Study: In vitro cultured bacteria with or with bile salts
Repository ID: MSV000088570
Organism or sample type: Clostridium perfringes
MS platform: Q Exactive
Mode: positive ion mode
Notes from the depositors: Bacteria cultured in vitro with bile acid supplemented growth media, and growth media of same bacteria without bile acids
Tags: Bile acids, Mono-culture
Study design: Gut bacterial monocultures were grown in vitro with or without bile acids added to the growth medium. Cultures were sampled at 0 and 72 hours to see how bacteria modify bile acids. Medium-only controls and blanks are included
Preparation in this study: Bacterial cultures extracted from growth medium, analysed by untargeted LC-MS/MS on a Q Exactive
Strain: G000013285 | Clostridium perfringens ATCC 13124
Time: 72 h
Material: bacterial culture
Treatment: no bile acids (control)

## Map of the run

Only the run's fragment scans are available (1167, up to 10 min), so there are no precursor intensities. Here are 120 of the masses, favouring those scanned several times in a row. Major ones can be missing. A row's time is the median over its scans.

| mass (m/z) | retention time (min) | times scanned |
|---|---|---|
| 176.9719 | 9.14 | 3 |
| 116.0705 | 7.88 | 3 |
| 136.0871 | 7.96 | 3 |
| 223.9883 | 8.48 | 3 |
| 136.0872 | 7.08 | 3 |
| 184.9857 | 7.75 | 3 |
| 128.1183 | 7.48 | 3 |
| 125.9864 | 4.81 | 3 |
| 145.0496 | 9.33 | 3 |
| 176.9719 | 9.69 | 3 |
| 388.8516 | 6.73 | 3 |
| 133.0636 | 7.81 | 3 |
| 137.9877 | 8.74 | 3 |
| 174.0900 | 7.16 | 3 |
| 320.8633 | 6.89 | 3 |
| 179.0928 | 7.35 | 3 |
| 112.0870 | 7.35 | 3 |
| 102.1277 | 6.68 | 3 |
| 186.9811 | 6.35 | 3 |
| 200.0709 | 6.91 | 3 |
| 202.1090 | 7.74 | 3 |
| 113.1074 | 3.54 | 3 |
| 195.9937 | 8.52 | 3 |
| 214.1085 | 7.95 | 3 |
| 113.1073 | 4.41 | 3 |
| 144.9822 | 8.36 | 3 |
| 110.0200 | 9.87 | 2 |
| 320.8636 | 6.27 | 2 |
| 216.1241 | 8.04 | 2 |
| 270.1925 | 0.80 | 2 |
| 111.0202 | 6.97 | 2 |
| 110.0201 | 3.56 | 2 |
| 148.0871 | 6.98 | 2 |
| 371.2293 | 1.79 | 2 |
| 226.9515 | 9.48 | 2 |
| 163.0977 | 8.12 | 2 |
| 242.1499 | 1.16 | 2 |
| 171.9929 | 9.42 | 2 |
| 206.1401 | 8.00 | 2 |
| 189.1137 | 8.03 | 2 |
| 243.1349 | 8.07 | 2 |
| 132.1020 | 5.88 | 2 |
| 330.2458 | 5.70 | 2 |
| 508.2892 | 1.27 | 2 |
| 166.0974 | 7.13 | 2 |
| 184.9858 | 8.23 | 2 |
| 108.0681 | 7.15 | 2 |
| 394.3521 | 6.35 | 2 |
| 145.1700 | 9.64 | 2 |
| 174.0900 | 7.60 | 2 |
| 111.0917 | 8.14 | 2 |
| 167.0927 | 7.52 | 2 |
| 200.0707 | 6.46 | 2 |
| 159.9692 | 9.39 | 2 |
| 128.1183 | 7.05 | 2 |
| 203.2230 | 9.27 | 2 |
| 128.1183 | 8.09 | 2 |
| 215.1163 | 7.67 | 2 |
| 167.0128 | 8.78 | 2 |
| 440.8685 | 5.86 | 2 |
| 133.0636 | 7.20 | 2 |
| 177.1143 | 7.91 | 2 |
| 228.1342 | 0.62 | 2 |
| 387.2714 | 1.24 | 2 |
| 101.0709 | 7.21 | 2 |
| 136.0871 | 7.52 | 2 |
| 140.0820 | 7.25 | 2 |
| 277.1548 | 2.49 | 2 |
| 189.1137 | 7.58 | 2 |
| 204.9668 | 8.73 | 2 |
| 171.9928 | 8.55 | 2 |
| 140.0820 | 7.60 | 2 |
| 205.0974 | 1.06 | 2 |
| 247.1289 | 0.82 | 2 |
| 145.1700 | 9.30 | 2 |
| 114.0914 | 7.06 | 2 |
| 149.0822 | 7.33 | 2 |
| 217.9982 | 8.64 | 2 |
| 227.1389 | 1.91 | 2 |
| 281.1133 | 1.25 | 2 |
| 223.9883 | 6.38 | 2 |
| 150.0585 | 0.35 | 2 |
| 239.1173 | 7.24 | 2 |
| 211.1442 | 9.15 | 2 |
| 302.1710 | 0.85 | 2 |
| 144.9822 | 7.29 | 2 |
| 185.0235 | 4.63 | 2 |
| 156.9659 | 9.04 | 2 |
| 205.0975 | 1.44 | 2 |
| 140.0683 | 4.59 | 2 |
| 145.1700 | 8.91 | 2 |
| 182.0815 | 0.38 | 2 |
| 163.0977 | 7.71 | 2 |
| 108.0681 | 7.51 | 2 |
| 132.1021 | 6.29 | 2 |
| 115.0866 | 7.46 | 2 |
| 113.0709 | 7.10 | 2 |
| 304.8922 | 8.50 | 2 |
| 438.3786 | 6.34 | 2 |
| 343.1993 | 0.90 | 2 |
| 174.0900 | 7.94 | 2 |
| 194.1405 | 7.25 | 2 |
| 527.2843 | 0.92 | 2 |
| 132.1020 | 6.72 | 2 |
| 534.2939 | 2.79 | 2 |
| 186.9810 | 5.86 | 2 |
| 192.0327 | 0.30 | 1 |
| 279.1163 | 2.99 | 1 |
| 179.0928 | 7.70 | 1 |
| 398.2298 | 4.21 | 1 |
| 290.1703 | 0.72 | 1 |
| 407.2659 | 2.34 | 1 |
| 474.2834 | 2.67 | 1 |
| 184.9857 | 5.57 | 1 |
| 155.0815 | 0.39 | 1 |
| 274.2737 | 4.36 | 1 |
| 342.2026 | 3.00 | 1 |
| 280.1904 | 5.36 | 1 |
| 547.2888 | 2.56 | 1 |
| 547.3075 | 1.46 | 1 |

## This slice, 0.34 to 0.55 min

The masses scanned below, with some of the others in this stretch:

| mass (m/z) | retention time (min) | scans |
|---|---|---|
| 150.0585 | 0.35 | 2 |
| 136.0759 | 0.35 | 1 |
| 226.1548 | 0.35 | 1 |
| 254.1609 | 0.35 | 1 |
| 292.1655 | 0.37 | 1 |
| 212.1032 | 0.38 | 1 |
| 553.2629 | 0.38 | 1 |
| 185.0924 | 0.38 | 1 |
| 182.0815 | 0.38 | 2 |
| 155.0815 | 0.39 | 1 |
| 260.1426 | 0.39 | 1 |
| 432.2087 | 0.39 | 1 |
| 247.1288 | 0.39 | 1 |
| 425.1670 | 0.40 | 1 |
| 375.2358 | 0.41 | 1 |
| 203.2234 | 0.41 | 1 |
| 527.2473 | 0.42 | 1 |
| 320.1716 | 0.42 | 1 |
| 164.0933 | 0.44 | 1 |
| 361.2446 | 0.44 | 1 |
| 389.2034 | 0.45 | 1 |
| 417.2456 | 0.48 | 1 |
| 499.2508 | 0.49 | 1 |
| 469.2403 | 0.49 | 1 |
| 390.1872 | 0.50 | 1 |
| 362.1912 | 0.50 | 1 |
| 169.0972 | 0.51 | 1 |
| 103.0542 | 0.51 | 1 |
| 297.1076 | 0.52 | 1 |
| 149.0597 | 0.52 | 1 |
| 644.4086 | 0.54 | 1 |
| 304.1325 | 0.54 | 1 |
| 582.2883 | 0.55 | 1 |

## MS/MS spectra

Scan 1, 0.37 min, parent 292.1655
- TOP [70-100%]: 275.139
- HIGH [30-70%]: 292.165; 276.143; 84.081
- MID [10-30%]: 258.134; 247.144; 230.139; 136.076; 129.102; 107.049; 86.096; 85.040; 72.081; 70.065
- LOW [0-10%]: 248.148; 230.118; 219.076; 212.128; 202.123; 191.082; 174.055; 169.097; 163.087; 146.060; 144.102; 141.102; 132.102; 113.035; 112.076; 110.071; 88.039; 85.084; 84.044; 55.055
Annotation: Composition C15H22N3O3+; not identified further. (p = 0.99). Likely class: Carboxylic acids and derivatives.
Fragment ions: 292.165 = C15H22N3O3+ precursor; 275.139 = C15H19N2O3+ (NH3 lost); 247.144 = C14H19N2O2+ (CH3NO lost); 202.123 = C13H16NO+ (C2H6N2O2 lost); 191.082 = C10H11N2O2+; 169.097 = C8H13N2O2+; 163.087 = C9H11N2O+; 146.060 = C9H8NO+; 136.076 = C8H10NO+; 132.102 = C6H14NO2+; 129.102 = C6H13N2O+; 112.076 = C6H10NO+; 110.071 = C5H8N3+; 107.049 = C7H7O+; 88.039 = C3H6NO2+; 86.096 = C5H12N+; 85.040 = C3H5N2O+; 84.081 = C5H10N+; 72.081 = C4H10N+; 70.065 = C4H8N+

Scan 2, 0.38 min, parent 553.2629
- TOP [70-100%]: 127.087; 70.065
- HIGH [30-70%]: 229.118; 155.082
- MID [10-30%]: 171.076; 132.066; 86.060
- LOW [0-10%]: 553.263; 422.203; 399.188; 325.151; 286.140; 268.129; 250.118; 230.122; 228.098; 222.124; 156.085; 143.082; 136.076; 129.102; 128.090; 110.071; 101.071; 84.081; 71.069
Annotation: [M+H]+ of C24H36N6O9; a weak lead is NCC(=O)N1CCCC1C(=O)N1CC(O)CC1C(=O)NCC(=O)N1CCCC1C(=O)N1CC(O)CC1C(=O)O or something close to it. (p = 0.52). Likely class: Carboxylic acids and derivatives.
Chance of each structure for C24H36N6O9 [M+H]+: 0.37 NCC(=O)N1CCCC1C(=O)N1CC(O)CC1C(=O)NCC(=O)N1CCCC1C(=O)N1CC(O)CC1C(=O)O; 0.63 something else
Fragment ions: 553.263 = C24H37N6O9+ precursor; 399.188 = C17H27N4O7+; 268.129 = C12H18N3O4+; 250.118 = C12H16N3O3+; 229.118 = C10H17N2O4+; 171.076 = C7H11N2O3+; 155.082 = C7H11N2O2+; 132.066 = C5H10NO3+; 129.102 = C6H13N2O+; 127.087 = C6H11N2O+; 86.060 = C4H8NO+; 84.081 = C5H10N+; 70.065 = C4H8N+

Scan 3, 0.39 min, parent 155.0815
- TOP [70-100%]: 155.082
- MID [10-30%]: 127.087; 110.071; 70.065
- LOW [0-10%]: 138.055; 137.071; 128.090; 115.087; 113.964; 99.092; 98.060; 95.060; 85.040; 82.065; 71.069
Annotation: [M+H]+ of C7H10N2O2; probably Cyclo-prolylglycine, O=C1NCC(=O)N2CCCC12 or a near isomer. (p = 0.86). Likely class: Carboxylic acids and derivatives.
Fragment ions: 155.082 = C7H11N2O2+ precursor; 137.071 = C7H9N2O+ (H2O lost); 127.087 = C6H11N2O+ (CO lost); 99.092 = C5H11N2+ (C2O2 lost); 98.060 = C5H8NO+ (C2H3NO lost); 95.060 = C5H7N2+ (C2H4O2 lost); 82.065 = C5H8N+ (C2H3NO2 lost); 70.065 = C4H8N+ (C3H3NO2 lost)

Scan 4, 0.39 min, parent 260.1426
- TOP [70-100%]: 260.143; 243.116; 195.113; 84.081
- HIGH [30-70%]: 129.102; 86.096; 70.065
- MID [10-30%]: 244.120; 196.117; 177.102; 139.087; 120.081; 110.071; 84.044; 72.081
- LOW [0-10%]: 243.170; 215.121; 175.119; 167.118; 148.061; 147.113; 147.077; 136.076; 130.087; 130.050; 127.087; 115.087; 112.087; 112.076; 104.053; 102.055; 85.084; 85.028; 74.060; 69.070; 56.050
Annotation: Likely formula C11H21N3O2S ([M+H]+, ion C11H22N3O2S+). (p = 0.77).
Chance of each structure for C11H21N3O2S [M+H]+: 0.10 CSCCC1NC(=O)C(CCCCN)NC1=O (in silico); 0.90 something else
Fragment ions: 260.143 = C11H22N3O2S+ precursor; 243.116 = C11H19N2O2S+ (NH3 lost); 215.121 = C10H19N2OS+ (CH3NO lost); 195.113 = C10H15N2O2+; 177.102 = C10H13N2O+; 167.118 = C9H15N2O+ (C2H7NOS lost); 147.113 = C6H15N2O2+; 139.087 = C7H11N2O+; 136.076 = C8H10NO+; 130.087 = C6H12NO2+; 129.102 = C6H13N2O+; 120.081 = C8H10N+; 115.087 = C5H11N2O+; 112.087 = C5H10N3+; 110.071 = C5H8N3+; 104.053 = C4H10NS+; 102.055 = C4H8NO2+; 86.096 = C5H12N+; 85.028 = C4H5O2+; 84.081 = C5H10N+; 84.044 = C4H6NO+; 74.060 = C3H8NO+; 72.081 = C4H10N+; 70.065 = C4H8N+; 56.050 = C3H6N+

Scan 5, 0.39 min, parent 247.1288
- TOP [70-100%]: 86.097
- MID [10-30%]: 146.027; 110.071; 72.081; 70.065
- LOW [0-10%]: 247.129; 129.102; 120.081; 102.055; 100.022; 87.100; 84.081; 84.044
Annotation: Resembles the [M+H]+ spectrum of Leu-Glu (CC(C)CC(N)C(=O)NC(CCC(=O)O)C(=O)O, m/z 261.1445); the precursor differs by -CH2. That gives C10H18N2O5 ([M+H]+). The scaffold is a hypothesis.
Fragment ions: 247.129 = C10H19N2O5+ precursor; 129.102 = C6H13N2O+; 102.055 = C4H8NO2+; 86.097 = C5H12N+; 84.081 = C5H10N+; 84.044 = C4H6NO+; 72.081 = C4H10N+; 70.065 = C4H8N+

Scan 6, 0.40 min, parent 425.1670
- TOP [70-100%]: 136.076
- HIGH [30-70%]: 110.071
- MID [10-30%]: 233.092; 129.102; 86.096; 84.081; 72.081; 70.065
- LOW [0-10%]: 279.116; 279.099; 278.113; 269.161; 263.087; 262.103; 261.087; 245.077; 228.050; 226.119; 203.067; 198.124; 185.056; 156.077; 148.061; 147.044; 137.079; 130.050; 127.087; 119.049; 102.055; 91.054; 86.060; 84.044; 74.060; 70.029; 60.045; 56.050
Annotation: [M+H]+ of C18H24N4O8; a weak lead is Tyr-Asn-Glu, NC(=O)CC(NC(=O)C(N)Cc1ccc(O)cc1)C(=O)NC(CCC(=O)O)C(=O)O or something close to it. (p = 0.60). Likely class: Polypeptides.
Fragment ions: 278.113 = C13H16N3O4+; 269.161 = C12H21N4O3+; 262.103 = C9H16N3O6+; 261.087 = C13H13N2O4+; 245.077 = C9H13N2O6+; 233.092 = C12H13N2O3+; 228.050 = C9H10NO6+; 203.067 = C7H11N2O5+; 148.061 = C5H10NO4+; 147.044 = C9H7O2+; 136.076 = C8H10NO+; 130.050 = C5H8NO3+; 129.102 = C6H13N2O+; 127.087 = C6H11N2O+; 119.049 = C8H7O+; 110.071 = C5H8N3+; 102.055 = C4H8NO2+; 86.096 = C5H12N+; 84.081 = C5H10N+; 84.044 = C4H6NO+; 72.081 = C4H10N+; 70.065 = C4H8N+

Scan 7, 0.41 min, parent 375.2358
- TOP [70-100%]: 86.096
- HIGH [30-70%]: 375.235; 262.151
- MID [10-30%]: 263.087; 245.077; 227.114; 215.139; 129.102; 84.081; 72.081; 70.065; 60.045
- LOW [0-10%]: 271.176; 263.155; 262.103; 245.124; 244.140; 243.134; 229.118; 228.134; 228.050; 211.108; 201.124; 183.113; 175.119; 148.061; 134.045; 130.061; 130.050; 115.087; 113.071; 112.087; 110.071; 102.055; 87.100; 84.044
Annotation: Formula C15H30N6O5 ([M+H]+), rings plus double bonds: 4. No structure assigned.
Fragment ions: 375.235 = C15H31N6O5+ precursor; 271.176 = C12H23N4O3+; 262.151 = C9H20N5O4+; 245.077 = C7H11N5O5+•; 244.140 = C9H18N5O3+; 243.134 = C11H19N2O4+; 228.134 = C10H18N3O3+; 227.114 = C9H15N4O3+; 215.139 = C10H19N2O3+; 183.113 = C9H15N2O2+; 175.119 = C6H15N4O2+; 148.061 = C5H10NO4+; 134.045 = C4H8NO4+; 130.050 = C5H8NO3+; 129.102 = C6H13N2O+; 115.087 = C5H11N2O+; 110.071 = C5H8N3+; 102.055 = C4H8NO2+; 86.096 = C5H12N+; 84.081 = C5H10N+; 84.044 = C4H6NO+; 72.081 = C4H10N+; 70.065 = C4H8N+; 60.045 = C2H6NO+

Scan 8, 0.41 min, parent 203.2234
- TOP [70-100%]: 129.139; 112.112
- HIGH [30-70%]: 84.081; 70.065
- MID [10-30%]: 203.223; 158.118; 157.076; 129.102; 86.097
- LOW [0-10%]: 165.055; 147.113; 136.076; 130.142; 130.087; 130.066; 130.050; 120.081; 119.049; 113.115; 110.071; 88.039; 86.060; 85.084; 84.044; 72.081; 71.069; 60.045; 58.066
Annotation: Likely Spermine, NCCCNCCCCNCCCN (C10H26N4, [M+H]+). (p = 0.82). Likely class: Organonitrogen compounds.
Chance of each structure for C10H26N4 [M+H]+: 0.82 Spermine, NCCCNCCCCNCCCN; 0.18 something else
Fragment ions: 203.223 = C10H27N4+ precursor; 129.139 = C7H17N2+ (piece *CCCCNCCCN); 86.097 = C5H12N+; 84.081 = C5H10N+; 72.081 = C4H10N+; 70.065 = C4H8N+; 58.066 = C3H8N+

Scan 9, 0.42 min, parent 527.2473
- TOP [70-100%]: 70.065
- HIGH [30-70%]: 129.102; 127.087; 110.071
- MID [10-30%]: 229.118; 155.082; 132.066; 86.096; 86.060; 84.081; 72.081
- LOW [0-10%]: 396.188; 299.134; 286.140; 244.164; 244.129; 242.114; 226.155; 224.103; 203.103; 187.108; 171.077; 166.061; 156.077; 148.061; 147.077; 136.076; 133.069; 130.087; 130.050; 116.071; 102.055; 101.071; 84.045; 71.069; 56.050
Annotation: Low-mass fragments fit 156.077 C6H10N3O2+, 147.077 C5H11N2O3+, 136.076 C8H10NO+, 132.066 C5H10NO3+, 129.102 C6H13N2O+, 127.087 C6H11N2O+, 110.071 C5H8N3+, 101.071 C4H9N2O+, 86.096 C5H12N+, 86.060 C4H8NO+, 84.081 C5H10N+, 84.045 C4H6NO+, 72.081 C4H10N+, 70.065 C4H8N+. Possible markers: 110.071 (histidine immonium), 86.096 (leucine or isoleucine immonium), 84.081 (lysine or pipecolate immonium).

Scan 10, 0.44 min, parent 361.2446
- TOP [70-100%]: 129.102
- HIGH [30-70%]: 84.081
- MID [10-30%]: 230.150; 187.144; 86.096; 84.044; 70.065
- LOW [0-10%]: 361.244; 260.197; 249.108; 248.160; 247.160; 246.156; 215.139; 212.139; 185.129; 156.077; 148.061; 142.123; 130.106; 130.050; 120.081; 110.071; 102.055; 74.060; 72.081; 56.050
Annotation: Likely formula C16H32N4O5 ([M+H]+, ion C16H33N4O5+). (p = 0.97). Likely class: Polypeptides.
Fragment ions: 361.244 = C16H33N4O5+ precursor; 230.150 = C10H20N3O3+; 215.139 = C10H19N2O3+; 212.139 = C10H18N3O2+; 187.144 = C9H19N2O2+; 148.061 = C5H10NO4+; 142.123 = C8H16NO+; 129.102 = C6H13N2O+; 110.071 = C5H8N3+; 86.096 = C5H12N+; 84.081 = C5H10N+; 84.044 = C4H6NO+; 74.060 = C3H8NO+; 72.081 = C4H10N+; 70.065 = C4H8N+

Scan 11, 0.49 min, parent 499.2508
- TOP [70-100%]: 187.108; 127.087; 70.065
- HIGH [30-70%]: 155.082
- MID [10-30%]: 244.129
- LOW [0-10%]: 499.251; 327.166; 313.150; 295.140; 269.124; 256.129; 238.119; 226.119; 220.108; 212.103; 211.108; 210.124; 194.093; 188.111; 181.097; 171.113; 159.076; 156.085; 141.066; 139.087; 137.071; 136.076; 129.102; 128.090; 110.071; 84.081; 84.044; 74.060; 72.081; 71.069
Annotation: Likely formula C21H34N6O8 ([M+H]+, ion C21H35N6O8+). (p = 0.97). Likely class: Polypeptides.
Chance of each structure for C21H34N6O8 [M+H]+: 0.18 CC(NC(=O)C1CCCN1C(=O)CNC(=O)C(NC(=O)C1CCCN1C(=O)CN)C(C)O)C(=O)O (in silico); 0.82 something else
Fragment ions: 499.251 = C21H35N6O8+ precursor; 327.166 = C14H23N4O5+; 313.150 = C13H21N4O5+; 256.129 = C11H18N3O4+; 244.129 = C10H18N3O4+; 238.119 = C11H16N3O3+; 220.108 = C11H14N3O2+; 194.093 = C9H12N3O2+; 187.108 = C8H15N2O3+; 155.082 = C7H11N2O2+; 136.076 = C8H10NO+; 129.102 = C6H13N2O+; 127.087 = C6H11N2O+; 84.044 = C4H6NO+; 74.060 = C3H8NO+; 70.065 = C4H8N+

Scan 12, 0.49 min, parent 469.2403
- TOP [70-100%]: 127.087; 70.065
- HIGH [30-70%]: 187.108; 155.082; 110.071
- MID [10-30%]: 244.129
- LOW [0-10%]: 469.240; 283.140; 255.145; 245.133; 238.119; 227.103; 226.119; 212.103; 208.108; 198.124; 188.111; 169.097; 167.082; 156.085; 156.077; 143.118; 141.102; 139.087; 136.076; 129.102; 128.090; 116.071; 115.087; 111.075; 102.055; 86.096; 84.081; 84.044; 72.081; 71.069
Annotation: [M+H]+ of C20H32N6O7; a weak lead is CC(NC(=O)C1CCCN1C(=O)CNC(=O)C(C)NC(=O)C1CCCN1C(=O)CN)C(=O)O or something close to it. (p = 0.63). Likely class: Polypeptides.
Fragment ions: 469.240 = C20H33N6O7+ precursor; 283.140 = C12H19N4O4+; 244.129 = C10H18N3O4+; 226.119 = C10H16N3O3+; 212.103 = C9H14N3O3+; 208.108 = C10H14N3O2+; 187.108 = C8H15N2O3+; 155.082 = C7H11N2O2+; 141.102 = C7H13N2O+; 136.076 = C8H10NO+; 129.102 = C6H13N2O+; 127.087 = C6H11N2O+; 116.071 = C5H10NO2+; 110.071 = C5H8N3+; 86.096 = C5H12N+; 84.081 = C5H10N+; 72.081 = C4H10N+; 70.065 = C4H8N+

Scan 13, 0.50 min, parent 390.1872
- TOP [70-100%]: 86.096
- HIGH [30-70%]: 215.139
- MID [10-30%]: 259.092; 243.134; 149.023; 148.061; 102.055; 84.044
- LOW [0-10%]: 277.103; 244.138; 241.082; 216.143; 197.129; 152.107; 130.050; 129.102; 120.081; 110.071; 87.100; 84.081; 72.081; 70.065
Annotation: [M+H]+ of C16H27N3O8; a weak lead is Leu-Glu-Glu, CC(C)CC(N)C(=O)NC(CCC(=O)O)C(=O)NC(CCC(=O)O)C(=O)O or something close to it. (p = 0.52). Likely class: Polypeptides.
Chance of each structure for C16H27N3O8 [M+H]+: 0.40 Leu-Glu-Glu, CC(C)CC(N)C(=O)NC(CCC(=O)O)C(=O)NC(CCC(=O)O)C(=O)O; 0.06 Ile-Glu-Glu, CCC(C)C(N)C(=O)NC(CCC(=O)O)C(=O)NC(CCC(=O)O)C(=O)O; 0.54 something else
Fragment ions: 259.092 = C10H15N2O6+; 243.134 = C11H19N2O4+; 241.082 = C10H13N2O5+; 215.139 = C10H19N2O3+; 149.023 = C8H5O3+; 148.061 = C5H10NO4+; 130.050 = C5H8NO3+; 129.102 = C6H13N2O+; 110.071 = C5H8N3+; 102.055 = C4H8NO2+; 86.096 = C5H12N+; 84.081 = C5H10N+; 84.044 = C4H6NO+; 72.081 = C4H10N+; 70.065 = C4H8N+

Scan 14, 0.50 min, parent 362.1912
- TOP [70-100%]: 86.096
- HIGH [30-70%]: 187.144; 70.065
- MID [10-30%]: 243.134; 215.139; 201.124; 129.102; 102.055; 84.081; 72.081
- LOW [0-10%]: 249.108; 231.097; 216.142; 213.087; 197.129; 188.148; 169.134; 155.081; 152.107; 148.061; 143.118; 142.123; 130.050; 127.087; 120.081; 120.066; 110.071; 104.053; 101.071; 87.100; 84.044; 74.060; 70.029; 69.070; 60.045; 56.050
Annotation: Likely formula C15H27N3O7 ([M+H]+, ion C15H28N3O7+). (p = 0.98). Likely class: Polypeptides.
Chance of each structure for C15H27N3O7 [M+H]+: 0.09 Leu-Glu-Thr, CC(C)CC(N)C(=O)NC(CCC(=O)O)C(=O)NC(C(=O)O)C(C)O; 0.05 Ile-Glu-Thr, CCC(C)C(N)C(=O)NC(CCC(=O)O)C(=O)NC(C(=O)O)C(C)O; 0.04 Leu-Thr-Glu, CC(C)CC(N)C(=O)NC(C(=O)NC(CCC(=O)O)C(=O)O)C(C)O; 0.82 something else
Fragment ions: 243.134 = C11H19N2O4+; 231.097 = C9H15N2O5+; 215.139 = C10H19N2O3+; 213.087 = C9H13N2O4+; 201.124 = C9H17N2O3+; 187.144 = C9H19N2O2+; 169.134 = C9H17N2O+; 148.061 = C5H10NO4+; 143.118 = C7H15N2O+; 142.123 = C8H16NO+; 130.050 = C5H8NO3+; 129.102 = C6H13N2O+; 127.087 = C6H11N2O+; 120.066 = C4H10NO3+; 110.071 = C5H8N3+; 102.055 = C4H8NO2+; 101.071 = C4H9N2O+; 86.096 = C5H12N+; 84.081 = C5H10N+; 84.044 = C4H6NO+; 74.060 = C3H8NO+; 72.081 = C4H10N+; 70.065 = C4H8N+

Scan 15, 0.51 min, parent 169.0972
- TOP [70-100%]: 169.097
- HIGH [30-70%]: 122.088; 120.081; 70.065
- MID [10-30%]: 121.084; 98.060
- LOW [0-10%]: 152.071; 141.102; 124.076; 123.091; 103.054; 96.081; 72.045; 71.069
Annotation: Likely formula C8H12N2O2 ([M+H]+, ion C8H13N2O2+).

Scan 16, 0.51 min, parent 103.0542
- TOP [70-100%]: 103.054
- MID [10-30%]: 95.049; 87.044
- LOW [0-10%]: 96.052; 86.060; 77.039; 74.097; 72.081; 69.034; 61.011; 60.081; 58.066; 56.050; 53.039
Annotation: Composition C8H7+; not identified further. This ion alone may not settle the call.

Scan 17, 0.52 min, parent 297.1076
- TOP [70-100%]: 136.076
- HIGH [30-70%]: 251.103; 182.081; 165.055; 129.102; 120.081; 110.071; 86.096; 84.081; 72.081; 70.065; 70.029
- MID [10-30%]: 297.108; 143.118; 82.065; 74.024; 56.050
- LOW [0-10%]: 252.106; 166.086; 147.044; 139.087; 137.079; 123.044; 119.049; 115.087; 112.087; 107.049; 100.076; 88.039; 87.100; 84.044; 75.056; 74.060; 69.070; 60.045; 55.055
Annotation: Likely formula C13H16N2O6 ([M+H]+, ion C13H17N2O6+). A better scan would help confirm this. (p = 0.76).
Chance of each structure for C13H16N2O6 [M+H]+: 0.43 NC(CC(=O)NC(Cc1ccc(O)cc1)C(=O)O)C(=O)O; 0.06 Aspartyltyrosine, NC(CC(=O)O)C(=O)NC(Cc1ccc(O)cc1)C(=O)O; 0.51 something else
Fragment ions: 297.108 = C13H17N2O6+ precursor; 251.103 = C12H15N2O4+ (CH2O2 lost); 182.081 = C9H12NO3+; 166.086 = C9H12NO2+; 165.055 = C9H9O3+; 147.044 = C9H7O2+; 139.087 = C7H11N2O+; 136.076 = C8H10NO+; 129.102 = C6H13N2O+; 123.044 = C7H7O2+; 120.081 = C8H10N+; 119.049 = C8H7O+; 115.087 = C5H11N2O+; 107.049 = C7H7O+; 100.076 = C5H10NO+; 88.039 = C3H6NO2+; 86.096 = C5H12N+; 84.081 = C5H10N+; 84.044 = C4H6NO+; 82.065 = C5H8N+; 75.056 = C2H7N2O+; 74.060 = C3H8NO+; 74.024 = C2H4NO2+; 72.081 = C4H10N+; 70.065 = C4H8N+; 70.029 = C3H4NO+; 69.070 = C5H9+; 60.045 = C2H6NO+; 56.050 = C3H6N+; 55.055 = C4H7+

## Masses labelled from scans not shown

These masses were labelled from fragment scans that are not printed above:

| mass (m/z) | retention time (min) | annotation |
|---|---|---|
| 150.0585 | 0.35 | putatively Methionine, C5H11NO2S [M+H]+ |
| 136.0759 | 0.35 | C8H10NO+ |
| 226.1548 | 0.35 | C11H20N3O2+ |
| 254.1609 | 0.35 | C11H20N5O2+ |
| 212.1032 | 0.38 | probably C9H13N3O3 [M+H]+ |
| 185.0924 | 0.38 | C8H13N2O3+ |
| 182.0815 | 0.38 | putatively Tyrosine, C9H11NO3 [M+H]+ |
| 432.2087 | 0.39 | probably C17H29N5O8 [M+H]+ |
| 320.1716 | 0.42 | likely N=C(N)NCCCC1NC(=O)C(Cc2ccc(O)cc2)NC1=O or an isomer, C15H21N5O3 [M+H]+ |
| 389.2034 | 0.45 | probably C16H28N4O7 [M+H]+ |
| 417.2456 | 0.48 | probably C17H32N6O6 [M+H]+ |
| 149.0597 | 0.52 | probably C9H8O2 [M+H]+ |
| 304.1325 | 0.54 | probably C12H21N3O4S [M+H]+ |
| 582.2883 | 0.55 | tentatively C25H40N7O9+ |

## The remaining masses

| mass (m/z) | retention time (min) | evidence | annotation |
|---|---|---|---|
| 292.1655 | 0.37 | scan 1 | C15H22N3O3+ |
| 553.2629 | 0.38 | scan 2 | tentatively NCC(=O)N1CCCC1C(=O)N1CC(O)CC1C(=O)NCC(=O)N1CCCC1C(=O)N1CC(O)CC1C(=O)O or an isomer, C24H36N6O9 [M+H]+ |
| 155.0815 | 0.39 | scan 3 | likely Cyclo-prolylglycine or an isomer, C7H10N2O2 [M+H]+ |
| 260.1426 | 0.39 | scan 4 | probably C11H21N3O2S [M+H]+ |
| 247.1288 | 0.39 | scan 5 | probably C10H18N2O5 [M+H]+ |
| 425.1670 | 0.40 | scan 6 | tentatively Tyr-Asn-Glu or an isomer, C18H24N4O8 [M+H]+ |
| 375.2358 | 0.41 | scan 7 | probably C15H30N6O5 [M+H]+ |
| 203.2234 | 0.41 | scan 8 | likely Spermine, C10H26N4 [M+H]+ |
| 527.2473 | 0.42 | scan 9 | not assigned |
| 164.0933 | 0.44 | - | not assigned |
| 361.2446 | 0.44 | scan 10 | probably C16H32N4O5 [M+H]+ |
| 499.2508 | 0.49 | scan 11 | probably C21H34N6O8 [M+H]+ |
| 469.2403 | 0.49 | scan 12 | tentatively CC(NC(=O)C1CCCN1C(=O)CNC(=O)C(C)NC(=O)C1CCCN1C(=O)CN)C(=O)O or an isomer, C20H32N6O7 [M+H]+ |
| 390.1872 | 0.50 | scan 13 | tentatively Leu-Glu-Glu or an isomer, C16H27N3O8 [M+H]+ |
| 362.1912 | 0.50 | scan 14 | probably C15H27N3O7 [M+H]+ |
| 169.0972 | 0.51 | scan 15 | probably C8H12N2O2 [M+H]+ |
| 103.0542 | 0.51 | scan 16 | probably C8H7+ |
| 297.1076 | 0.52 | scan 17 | probably C13H16N2O6 [M+H]+ |
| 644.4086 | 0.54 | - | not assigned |